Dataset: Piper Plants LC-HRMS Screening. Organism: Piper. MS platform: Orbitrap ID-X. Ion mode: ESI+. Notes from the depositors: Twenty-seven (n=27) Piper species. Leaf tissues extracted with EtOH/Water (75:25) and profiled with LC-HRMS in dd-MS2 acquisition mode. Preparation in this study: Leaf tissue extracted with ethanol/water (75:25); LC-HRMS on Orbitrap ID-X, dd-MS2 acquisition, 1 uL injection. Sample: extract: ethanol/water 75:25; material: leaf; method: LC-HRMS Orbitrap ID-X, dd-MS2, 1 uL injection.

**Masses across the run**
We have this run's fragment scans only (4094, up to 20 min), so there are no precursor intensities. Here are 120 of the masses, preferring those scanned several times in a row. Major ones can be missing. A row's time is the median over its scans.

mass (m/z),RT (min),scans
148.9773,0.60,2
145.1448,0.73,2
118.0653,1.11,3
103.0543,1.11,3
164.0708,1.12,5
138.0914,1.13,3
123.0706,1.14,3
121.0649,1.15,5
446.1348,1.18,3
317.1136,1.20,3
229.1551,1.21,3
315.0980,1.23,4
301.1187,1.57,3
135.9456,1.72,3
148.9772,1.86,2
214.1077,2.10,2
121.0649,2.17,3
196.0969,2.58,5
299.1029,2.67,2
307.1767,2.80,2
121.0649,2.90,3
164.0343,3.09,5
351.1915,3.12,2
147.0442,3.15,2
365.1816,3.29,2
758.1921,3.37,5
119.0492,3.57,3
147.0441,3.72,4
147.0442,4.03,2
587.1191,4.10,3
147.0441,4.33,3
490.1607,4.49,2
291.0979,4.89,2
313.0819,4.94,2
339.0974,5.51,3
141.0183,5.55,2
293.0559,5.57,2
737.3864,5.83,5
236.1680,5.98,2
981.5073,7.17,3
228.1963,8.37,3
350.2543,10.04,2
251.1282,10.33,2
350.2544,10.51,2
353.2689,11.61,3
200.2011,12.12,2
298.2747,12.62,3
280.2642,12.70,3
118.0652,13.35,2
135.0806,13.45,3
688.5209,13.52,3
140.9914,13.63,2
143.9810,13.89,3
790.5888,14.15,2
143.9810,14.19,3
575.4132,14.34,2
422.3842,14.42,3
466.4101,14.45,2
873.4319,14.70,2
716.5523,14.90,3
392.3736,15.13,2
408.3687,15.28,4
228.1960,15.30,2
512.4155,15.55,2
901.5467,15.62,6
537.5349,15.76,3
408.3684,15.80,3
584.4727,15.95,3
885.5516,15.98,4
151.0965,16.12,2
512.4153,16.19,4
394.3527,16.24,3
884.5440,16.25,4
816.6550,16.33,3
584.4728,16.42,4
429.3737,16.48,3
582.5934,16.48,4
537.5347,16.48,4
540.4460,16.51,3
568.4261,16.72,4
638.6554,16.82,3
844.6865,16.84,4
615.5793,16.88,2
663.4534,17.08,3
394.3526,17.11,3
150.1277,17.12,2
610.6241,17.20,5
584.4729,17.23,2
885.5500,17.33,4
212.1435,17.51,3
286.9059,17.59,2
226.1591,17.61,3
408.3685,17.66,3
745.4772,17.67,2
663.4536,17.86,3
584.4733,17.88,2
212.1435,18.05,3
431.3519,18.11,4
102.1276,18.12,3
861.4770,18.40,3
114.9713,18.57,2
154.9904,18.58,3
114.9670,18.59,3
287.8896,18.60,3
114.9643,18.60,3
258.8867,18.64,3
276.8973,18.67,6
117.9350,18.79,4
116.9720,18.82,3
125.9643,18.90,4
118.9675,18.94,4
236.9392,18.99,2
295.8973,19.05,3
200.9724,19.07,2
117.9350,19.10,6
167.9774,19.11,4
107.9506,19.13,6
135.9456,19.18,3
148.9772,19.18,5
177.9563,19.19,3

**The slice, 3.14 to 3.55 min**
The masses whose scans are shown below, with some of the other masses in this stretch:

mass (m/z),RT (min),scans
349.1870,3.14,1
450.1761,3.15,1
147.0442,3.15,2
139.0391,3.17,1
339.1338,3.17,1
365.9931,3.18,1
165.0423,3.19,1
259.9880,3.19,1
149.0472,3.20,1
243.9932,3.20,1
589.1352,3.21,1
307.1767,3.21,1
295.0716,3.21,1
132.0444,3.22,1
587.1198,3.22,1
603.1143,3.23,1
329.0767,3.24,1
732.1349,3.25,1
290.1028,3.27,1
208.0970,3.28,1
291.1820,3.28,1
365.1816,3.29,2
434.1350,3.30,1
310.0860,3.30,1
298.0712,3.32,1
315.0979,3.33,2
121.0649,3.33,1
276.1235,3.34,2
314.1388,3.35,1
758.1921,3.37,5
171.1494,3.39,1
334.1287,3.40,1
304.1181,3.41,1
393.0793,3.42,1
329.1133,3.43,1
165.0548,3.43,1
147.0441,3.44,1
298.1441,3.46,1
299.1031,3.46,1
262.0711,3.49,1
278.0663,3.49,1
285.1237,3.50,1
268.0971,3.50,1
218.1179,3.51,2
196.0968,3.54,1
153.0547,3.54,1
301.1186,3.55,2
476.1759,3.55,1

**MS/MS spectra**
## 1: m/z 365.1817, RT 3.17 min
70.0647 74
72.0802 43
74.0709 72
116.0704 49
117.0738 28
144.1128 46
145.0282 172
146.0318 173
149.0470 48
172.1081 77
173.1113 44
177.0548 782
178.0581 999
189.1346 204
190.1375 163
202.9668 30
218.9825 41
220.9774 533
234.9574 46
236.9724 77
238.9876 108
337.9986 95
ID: By mass alone: 172.1081 C7H14N3O2+, 74.0709 C2H8N3+, 70.0647 C4H8N+.

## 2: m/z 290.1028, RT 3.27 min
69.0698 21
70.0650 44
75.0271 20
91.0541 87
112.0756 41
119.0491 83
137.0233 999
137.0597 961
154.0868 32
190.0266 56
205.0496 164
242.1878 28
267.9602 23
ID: Ion formula C15H16NO5+; adduct and structure open. Estimated probability 1.00.
Peaks: 70.0650 = C4H8N+; 91.0541 = C7H7+ (C8H9NO5 lost); 112.0756 = C6H10NO+ (C9H6O4 lost); 119.0491 = C8H7O+ (C7H9NO4 lost); 137.0233 = C7H5O3+ (C8H11NO2 lost); 137.0597 = C8H9O2+ (C7H7NO3 lost); 205.0496 = C11H9O4+ (C4H7NO lost)

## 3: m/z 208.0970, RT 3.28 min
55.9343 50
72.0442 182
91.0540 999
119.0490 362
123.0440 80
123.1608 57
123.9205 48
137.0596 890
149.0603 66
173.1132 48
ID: Ion formula C11H14NO3+; adduct and structure open. Estimated probability 1.00. Class: Phenols.
Peaks: 72.0442 = C3H6NO+ (C8H8O2 lost); 91.0540 = C7H7+ (C4H7NO3 lost); 119.0490 = C8H7O+ (C3H7NO2 lost); 123.0440 = C7H7O2+ (C4H7NO lost); 137.0596 = C8H9O2+ (C3H5NO lost); 149.0603 = C9H9O2+ (C2H5NO lost)

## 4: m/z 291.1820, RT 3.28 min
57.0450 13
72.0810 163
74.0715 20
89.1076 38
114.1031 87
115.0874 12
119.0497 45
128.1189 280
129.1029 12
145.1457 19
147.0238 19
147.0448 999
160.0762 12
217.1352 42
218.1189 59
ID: Likely formula C15H22N4O2 ([M+H]+, ion C15H23N4O2+). Estimated probability 0.95.
Structure candidates for C15H22N4O2 [M+H]+, most likely first: CNC(=N)NCCCCNC(=O)C=Cc1ccc(O)cc1 (in silico) (0.16); N=C(N)NCCCCCNC(=O)C=Cc1ccc(O)cc1 (in silico) (0.03); none of these (0.81)
Peaks: 72.0810 = C4H10N+; 114.1031 = C5H12N3+ (C10H11NO2 lost); 119.0497 = C8H7O+ (C7H16N4O lost); 128.1189 = C6H14N3+ (C9H9NO2 lost); 147.0448 = C9H7O2+ (C6H16N4 lost)

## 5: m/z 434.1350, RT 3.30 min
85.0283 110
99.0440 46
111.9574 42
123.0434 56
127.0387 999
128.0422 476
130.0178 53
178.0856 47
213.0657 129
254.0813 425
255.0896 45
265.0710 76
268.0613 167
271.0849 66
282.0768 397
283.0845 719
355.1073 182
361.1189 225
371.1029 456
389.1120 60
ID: By mass alone: 127.0387 C6H7O3+, 85.0283 C4H5O2+.

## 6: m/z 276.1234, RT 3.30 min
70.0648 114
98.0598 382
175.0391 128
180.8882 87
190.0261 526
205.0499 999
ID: Likely formula C15H17NO4 ([M+H]+, ion C15H18NO4+). Estimated probability 0.99.
Structure candidates for C15H17NO4 [M+H]+, most likely first: COc1cc2c(cc1C=CC(=O)N1CCCC1)OCO2 (0.49); COc1cc(C=CC(=O)N2CCCC2)cc2c1OCO2 (0.05); none of these (0.46)
Peaks: 70.0648 = C4H8N+; 98.0598 = C5H8NO+ (C10H10O3 lost); 175.0391 = C10H7O3+ (C5H11NO lost); 190.0261 = C10H6O4+•; 205.0499 = C11H9O4+ (C4H9N lost)

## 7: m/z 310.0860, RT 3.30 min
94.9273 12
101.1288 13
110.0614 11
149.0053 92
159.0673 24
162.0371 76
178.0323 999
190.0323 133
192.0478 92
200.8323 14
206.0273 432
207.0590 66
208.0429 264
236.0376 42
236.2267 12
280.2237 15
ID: Likely formula C13H15N3O4S ([M+H]+, ion C13H16N3O4S+). Estimated probability 0.87.
Structure candidates for C13H15N3O4S [M+H]+, most likely first: NC(Cc1cc(O)c2c(c1)SCC=N2)C(=O)NCC(=O)O (in silico) (0.12); CNC(=O)C1=Nc2c(O)cc(CC(N)C(=O)O)cc2SC1 (in silico) (0.05); none of these (0.83)
Peaks: 149.0053 = C8H5OS+ (C5H11N3O3 lost); 162.0371 = C9H8NS+ (C4H8N2O4 lost); 178.0323 = C9H8NOS+ (C4H8N2O3 lost); 190.0323 = C10H8NOS+ (C3H8N2O3 lost); 192.0478 = C10H10NOS+ (C3H6N2O3 lost); 206.0273 = C10H8NO2S+ (C3H8N2O2 lost); 207.0590 = C10H11N2OS+ (C3H5NO3 lost); 208.0429 = C10H10NO2S+ (C3H6N2O2 lost); 236.0376 = C11H10NO3S+ (C2H6N2O lost)

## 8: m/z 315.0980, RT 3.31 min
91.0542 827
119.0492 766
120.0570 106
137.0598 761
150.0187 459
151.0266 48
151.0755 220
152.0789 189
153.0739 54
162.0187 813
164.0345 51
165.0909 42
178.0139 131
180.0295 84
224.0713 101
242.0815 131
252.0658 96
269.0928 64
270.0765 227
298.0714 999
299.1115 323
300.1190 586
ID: Ion formula C16H15N2O5+; adduct and structure open. Estimated probability 0.99.
Peaks: 91.0542 = C7H7+; 119.0492 = C8H7O+ (C8H8N2O4 lost); 120.0570 = C8H8O+•; 137.0598 = C8H9O2+ (C8H6N2O3 lost); 150.0187 = C7H4NO3+ (C9H11NO2 lost); 151.0755 = C9H11O2+ (C7H4N2O3 lost); 164.0345 = C8H6NO3+ (C8H9NO2 lost); 180.0295 = C8H6NO4+ (C8H9NO lost); 224.0713 = C14H10NO2+ (C2H5NO3 lost); 242.0815 = C14H12NO3+ (C2H3NO2 lost); 252.0658 = C15H10NO3+ (CH5NO2 lost); 269.0928 = C15H13N2O3+ (CH2O2 lost); 270.0765 = C15H12NO4+ (CH3NO lost); 298.0714 = C16H12NO5+ (NH3 lost)

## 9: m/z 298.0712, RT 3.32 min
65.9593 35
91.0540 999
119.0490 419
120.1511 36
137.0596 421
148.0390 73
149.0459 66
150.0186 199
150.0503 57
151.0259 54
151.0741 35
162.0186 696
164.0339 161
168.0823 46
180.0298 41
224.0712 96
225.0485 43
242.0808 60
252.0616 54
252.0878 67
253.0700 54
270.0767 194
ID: Ion formula C16H12NO5+; adduct and structure open. Estimated probability 0.96.
Peaks: 91.0540 = C7H7+; 119.0490 = C8H7O+ (C8H5NO4 lost); 148.0390 = C8H6NO2+ (C8H6O3 lost); 150.0186 = C7H4NO3+ (C9H8O2 lost); 164.0339 = C8H6NO3+ (C8H6O2 lost); 180.0298 = C8H6NO4+ (C8H6O lost); 224.0712 = C14H10NO2+ (C2H2O3 lost); 242.0808 = C14H12NO3+ (C2O2 lost); 270.0767 = C15H12NO4+ (CO lost)

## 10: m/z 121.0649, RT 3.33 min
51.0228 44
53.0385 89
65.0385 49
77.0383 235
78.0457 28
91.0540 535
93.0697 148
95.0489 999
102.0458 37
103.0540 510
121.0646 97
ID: Ion formula C8H9O+; adduct and structure open. May be an in-source fragment. Estimated probability 1.00.
Peaks: 51.0228 = C4H3+ (C4H6O lost); 53.0385 = C4H5+ (C4H4O lost); 65.0385 = C5H5+ (C3H4O lost); 77.0383 = C6H5+ (C2H4O lost); 91.0540 = C7H7+ (CH2O lost); 93.0697 = C7H9+ (CO lost); 95.0489 = C6H7O+ (C2H2 lost); 103.0540 = C8H7+ (H2O lost); 121.0646 = C8H9O+ precursor

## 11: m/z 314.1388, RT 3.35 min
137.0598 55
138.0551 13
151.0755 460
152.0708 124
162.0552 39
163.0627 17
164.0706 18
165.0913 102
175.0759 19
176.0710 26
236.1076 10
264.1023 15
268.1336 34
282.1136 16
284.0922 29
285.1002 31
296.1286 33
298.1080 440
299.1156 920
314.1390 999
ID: Likely formula C18H19NO4 ([M+H]+, ion C18H20NO4+). Estimated probability 0.73.
Peaks: 137.0598 = C8H9O2+ (C10H11NO2 lost); 151.0755 = C9H11O2+ (C9H9NO2 lost); 152.0708 = C8H10NO2+ (C10H10O2 lost); 162.0552 = C9H8NO2+ (C9H12O2 lost); 165.0913 = C10H13O2+ (C8H7NO2 lost); 298.1080 = C17H16NO4+ (CH4 lost); 299.1156 = C17H17NO4+•; 314.1390 = C18H20NO4+ precursor

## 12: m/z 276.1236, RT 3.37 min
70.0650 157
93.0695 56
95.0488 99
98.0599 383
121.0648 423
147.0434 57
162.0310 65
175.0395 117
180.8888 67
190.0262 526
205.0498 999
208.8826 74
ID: Likely formula C15H17NO4 ([M+H]+, ion C15H18NO4+). Estimated probability 0.97.
Structure candidates for C15H17NO4 [M+H]+, most likely first: COc1cc2c(cc1C=CC(=O)N1CCCC1)OCO2 (0.49); COc1cc(C=CC(=O)N2CCCC2)cc2c1OCO2 (0.05); none of these (0.46)
Peaks: 70.0650 = C4H8N+; 93.0695 = C7H9+ (C8H9NO4 lost); 95.0488 = C6H7O+ (C9H11NO3 lost); 98.0599 = C5H8NO+ (C10H10O3 lost); 121.0648 = C8H9O+ (C7H9NO3 lost); 147.0434 = C9H7O2+ (C6H11NO2 lost); 175.0395 = C10H7O3+ (C5H11NO lost); 190.0262 = C10H6O4+•; 205.0498 = C11H9O4+ (C4H9N lost)

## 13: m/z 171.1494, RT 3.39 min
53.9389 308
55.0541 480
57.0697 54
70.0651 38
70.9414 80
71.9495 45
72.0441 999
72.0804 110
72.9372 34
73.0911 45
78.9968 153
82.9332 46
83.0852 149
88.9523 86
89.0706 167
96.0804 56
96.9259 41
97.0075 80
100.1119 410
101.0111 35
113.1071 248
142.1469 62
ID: Likely formula C9H18N2O ([M+H]+, ion C9H19N2O+). Estimated probability 0.97.
Structure candidates for C9H18N2O [M+H]+, most likely first: 3-Cyclohexyl-1,1-dimethylurea, CN(C)C(=O)NC1CCCCC1 (0.36); none of these (0.64)
Peaks: 55.0541 = C4H7+ (C5H12N2O lost); 57.0697 = C4H9+ (C5H10N2O lost); 72.0441 = C3H6NO+ (C6H13N lost); 72.0804 = C4H10N+ (C5H9NO lost); 83.0852 = C6H11+ (C3H8N2O lost); 89.0706 = C3H9N2O+ (C6H10 lost); 96.0804 = C6H10N+ (C3H9NO lost); 100.1119 = C6H14N+ (C3H5NO lost); 113.1071 = C6H13N2+ (C3H6O lost)

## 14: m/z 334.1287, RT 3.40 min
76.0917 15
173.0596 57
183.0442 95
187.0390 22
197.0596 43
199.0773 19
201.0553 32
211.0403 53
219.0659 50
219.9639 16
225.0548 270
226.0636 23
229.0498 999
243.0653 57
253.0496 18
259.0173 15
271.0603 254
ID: Ion formula C17H20NO6+; adduct and structure open. Estimated probability 0.94.
Peaks: 173.0596 = C11H9O2+ (C6H11NO4 lost); 183.0442 = C12H7O2+ (C5H13NO4 lost); 197.0596 = C13H9O2+ (C4H11NO4 lost); 219.0659 = C12H11O4+ (C5H9NO2 lost); 225.0548 = C14H9O3+; 229.0498 = C13H9O4+ (C4H11NO2 lost); 243.0653 = C14H11O4+ (C3H9NO2 lost); 271.0603 = C15H11O5+

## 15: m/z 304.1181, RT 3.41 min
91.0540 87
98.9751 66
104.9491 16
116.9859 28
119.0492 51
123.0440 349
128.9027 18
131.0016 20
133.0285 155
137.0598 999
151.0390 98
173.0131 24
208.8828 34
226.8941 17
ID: Ion formula C16H18NO5+; adduct and structure open. Estimated probability 1.00.
Peaks: 91.0540 = C7H7+; 119.0492 = C8H7O+ (C8H11NO4 lost); 123.0440 = C7H7O2+ (C9H11NO3 lost); 133.0285 = C8H5O2+ (C8H13NO3 lost); 137.0598 = C8H9O2+ (C8H9NO3 lost); 151.0390 = C8H7O3+ (C8H11NO2 lost)

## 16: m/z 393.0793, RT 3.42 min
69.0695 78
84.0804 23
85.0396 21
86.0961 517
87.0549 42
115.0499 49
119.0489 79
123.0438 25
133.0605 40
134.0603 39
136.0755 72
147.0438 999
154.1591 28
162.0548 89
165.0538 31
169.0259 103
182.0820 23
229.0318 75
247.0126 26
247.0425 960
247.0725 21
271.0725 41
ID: By mass alone: 136.0755 C8H10NO+, 86.0961 C5H12N+, 69.0695 C5H9+.

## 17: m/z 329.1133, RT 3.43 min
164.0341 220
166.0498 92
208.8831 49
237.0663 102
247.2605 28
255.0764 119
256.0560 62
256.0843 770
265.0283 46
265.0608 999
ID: C17H17N2O5+ fits the precursor's mass; [M+H]+ of C17H16N2O5. Structure not assigned.
Peaks: 164.0341 = C8H6NO3+ (C9H11NO2 lost); 166.0498 = C8H8NO3+ (C9H9NO2 lost); 237.0663 = C14H9N2O2+ (C3H8O3 lost); 255.0764 = C14H11N2O3+ (C3H6O2 lost); 256.0843 = C14H12N2O3+•; 265.0608 = C15H9N2O3+

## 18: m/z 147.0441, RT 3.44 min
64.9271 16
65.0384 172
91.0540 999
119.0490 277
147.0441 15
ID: Ion formula C9H7O2+; adduct and structure open. May be an in-source fragment. Estimated probability 1.00.
Peaks: 65.0384 = C5H5+ (C4H2O2 lost); 91.0540 = C7H7+ (C2O2 lost); 119.0490 = C8H7O+ (CO lost); 147.0441 = C9H7O2+ precursor

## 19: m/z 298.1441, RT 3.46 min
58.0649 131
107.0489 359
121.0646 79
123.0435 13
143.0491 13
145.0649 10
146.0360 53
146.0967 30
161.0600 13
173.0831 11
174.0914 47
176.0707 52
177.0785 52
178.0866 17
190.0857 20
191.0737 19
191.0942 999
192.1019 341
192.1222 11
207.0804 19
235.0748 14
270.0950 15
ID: Likely formula C18H20NO3 ([M]+, ion C18H20NO3+). Estimated probability 0.75.
Structure candidates for C18H20NO3 [M]+, most likely first: C[N+]1(C)C=Cc2cc(O)c(O)cc2C1Cc1ccc(O)cc1 (0.50); none of these (0.50)
Peaks: 58.0649 = C3H8N+; 107.0489 = C7H7O+ (C11H13NO2 lost); 121.0646 = C8H9O+ (C10H11NO2 lost); 174.0914 = C11H12NO+ (C7H8O2 lost); 176.0707 = C10H10NO2+ (C8H10O lost); 191.0942 = C11H13NO2+•; 192.1019 = C11H14NO2+ (C7H6O lost)

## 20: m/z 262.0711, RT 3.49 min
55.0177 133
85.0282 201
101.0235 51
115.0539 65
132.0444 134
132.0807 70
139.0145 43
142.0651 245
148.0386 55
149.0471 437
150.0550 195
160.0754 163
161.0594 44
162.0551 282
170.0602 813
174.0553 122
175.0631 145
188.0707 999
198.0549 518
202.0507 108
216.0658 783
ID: Likely formula C13H11NO5 ([M+H]+, ion C13H12NO5+). Estimated probability 0.85.
Peaks: 55.0177 = C3H3O+; 85.0282 = C4H5O2+ (C9H7NO3 lost); 101.0235 = C4H5O3+ (C9H7NO2 lost); 115.0539 = C9H7+ (C4H5NO5 lost); 132.0444 = C8H6NO+ (C5H6O4 lost); 132.0807 = C9H10N+ (C4H2O5 lost); 142.0651 = C10H8N+ (C3H4O5 lost); 148.0386 = C8H6NO2+ (C5H6O3 lost); 149.0471 = C8H7NO2+•; 150.0550 = C8H8NO2+ (C5H4O3 lost); 160.0754 = C10H10NO+ (C3H2O4 lost); 161.0594 = C10H9O2+ (C3H3NO3 lost); 162.0551 = C9H8NO2+ (C4H4O3 lost); 170.0602 = C11H8NO+ (C2H4O4 lost); 174.0553 = C10H8NO2+ (C3H4O3 lost); 175.0631 = C10H9NO2+•; 188.0707 = C11H10NO2+ (C2H2O3 lost); 198.0549 = C12H8NO2+ (CH2O2 + H2O lost); 216.0658 = C12H10NO3+ (CH2O2 lost)

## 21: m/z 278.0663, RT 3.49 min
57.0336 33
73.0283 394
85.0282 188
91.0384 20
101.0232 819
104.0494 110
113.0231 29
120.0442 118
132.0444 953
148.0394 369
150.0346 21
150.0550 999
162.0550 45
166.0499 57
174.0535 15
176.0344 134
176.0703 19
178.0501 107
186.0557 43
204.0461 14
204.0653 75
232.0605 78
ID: Ion formula C13H12NO6+; adduct and structure open. Estimated probability 0.97.
Peaks: 73.0283 = C3H5O2+; 85.0282 = C4H5O2+ (C9H7NO4 lost); 101.0232 = C4H5O3+ (C9H7NO3 lost); 104.0494 = C7H6N+ (C6H6O6 lost); 120.0442 = C7H6NO+ (C6H6O5 lost); 132.0444 = C8H6NO+ (C5H6O5 lost); 148.0394 = C8H6NO2+ (C5H6O4 lost); 150.0550 = C8H8NO2+ (C5H4O4 lost); 162.0550 = C9H8NO2+ (C4H4O4 lost); 166.0499 = C8H8NO3+ (C5H4O3 lost); 176.0344 = C9H6NO3+ (C4H6O3 lost); 178.0501 = C9H8NO3+ (C4H4O3 lost); 186.0557 = C11H8NO2+ (C2H4O4 lost); 204.0653 = C11H10NO3+ (C2H2O3 lost); 232.0605 = C12H10NO4+ (CH2O2 lost)

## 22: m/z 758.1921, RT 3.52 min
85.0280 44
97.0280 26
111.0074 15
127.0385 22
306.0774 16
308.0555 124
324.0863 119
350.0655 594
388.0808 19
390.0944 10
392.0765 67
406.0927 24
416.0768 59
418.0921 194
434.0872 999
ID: Tentative composition C35H36NO18+. Estimated probability 0.53.
Peaks: 85.0280 = C4H5O2+; 308.0555 = C17H10NO5+; 324.0863 = C18H14NO5+; 350.0655 = C19H12NO6+; 392.0765 = C21H14NO7+; 416.0768 = C23H14NO7+; 418.0921 = C23H16NO7+; 434.0872 = C23H16NO8+

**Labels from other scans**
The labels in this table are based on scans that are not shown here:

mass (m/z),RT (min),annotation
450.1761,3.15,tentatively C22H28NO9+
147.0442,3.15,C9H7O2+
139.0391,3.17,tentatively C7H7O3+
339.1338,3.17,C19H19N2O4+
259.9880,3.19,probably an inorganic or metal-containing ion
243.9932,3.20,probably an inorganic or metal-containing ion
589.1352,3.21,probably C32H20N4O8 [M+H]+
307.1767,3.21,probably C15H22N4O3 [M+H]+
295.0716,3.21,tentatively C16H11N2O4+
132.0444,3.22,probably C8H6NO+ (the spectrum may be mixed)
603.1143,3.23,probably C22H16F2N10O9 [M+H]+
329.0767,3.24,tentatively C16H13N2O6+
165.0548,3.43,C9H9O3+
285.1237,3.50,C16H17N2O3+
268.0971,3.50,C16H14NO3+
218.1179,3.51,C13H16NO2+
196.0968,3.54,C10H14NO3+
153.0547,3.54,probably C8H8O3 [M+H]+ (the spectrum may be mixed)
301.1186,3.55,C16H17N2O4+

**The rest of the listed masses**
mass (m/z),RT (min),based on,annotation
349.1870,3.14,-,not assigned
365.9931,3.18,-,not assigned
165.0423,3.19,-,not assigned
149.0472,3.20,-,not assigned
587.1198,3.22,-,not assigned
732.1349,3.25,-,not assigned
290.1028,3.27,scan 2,C15H16NO5+
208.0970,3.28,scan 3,C11H14NO3+
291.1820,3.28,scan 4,probably C15H22N4O2 [M+H]+
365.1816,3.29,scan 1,not assigned
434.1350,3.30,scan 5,not assigned
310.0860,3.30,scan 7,probably C13H15N3O4S [M+H]+
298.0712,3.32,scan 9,C16H12NO5+
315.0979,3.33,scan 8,C16H15N2O5+
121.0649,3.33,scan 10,C8H9O+
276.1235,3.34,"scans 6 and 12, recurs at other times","probably C15H17NO4 [M+H]+ (perhaps background, or a peak's tail)"
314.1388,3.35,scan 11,probably C18H19NO4 [M+H]+
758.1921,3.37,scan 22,tentatively C35H36NO18+
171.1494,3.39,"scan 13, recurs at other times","probably C9H18N2O [M+H]+ (perhaps background, or a peak's tail)"
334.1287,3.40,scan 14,C17H20NO6+
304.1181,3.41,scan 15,C16H18NO5+
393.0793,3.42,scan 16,not assigned
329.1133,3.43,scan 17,probably C17H16N2O5 [M+H]+
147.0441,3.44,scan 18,C9H7O2+
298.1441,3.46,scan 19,probably C18H20NO3 [M]+
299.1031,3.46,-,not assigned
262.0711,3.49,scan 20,probably C13H11NO5 [M+H]+
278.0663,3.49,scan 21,C13H12NO6+
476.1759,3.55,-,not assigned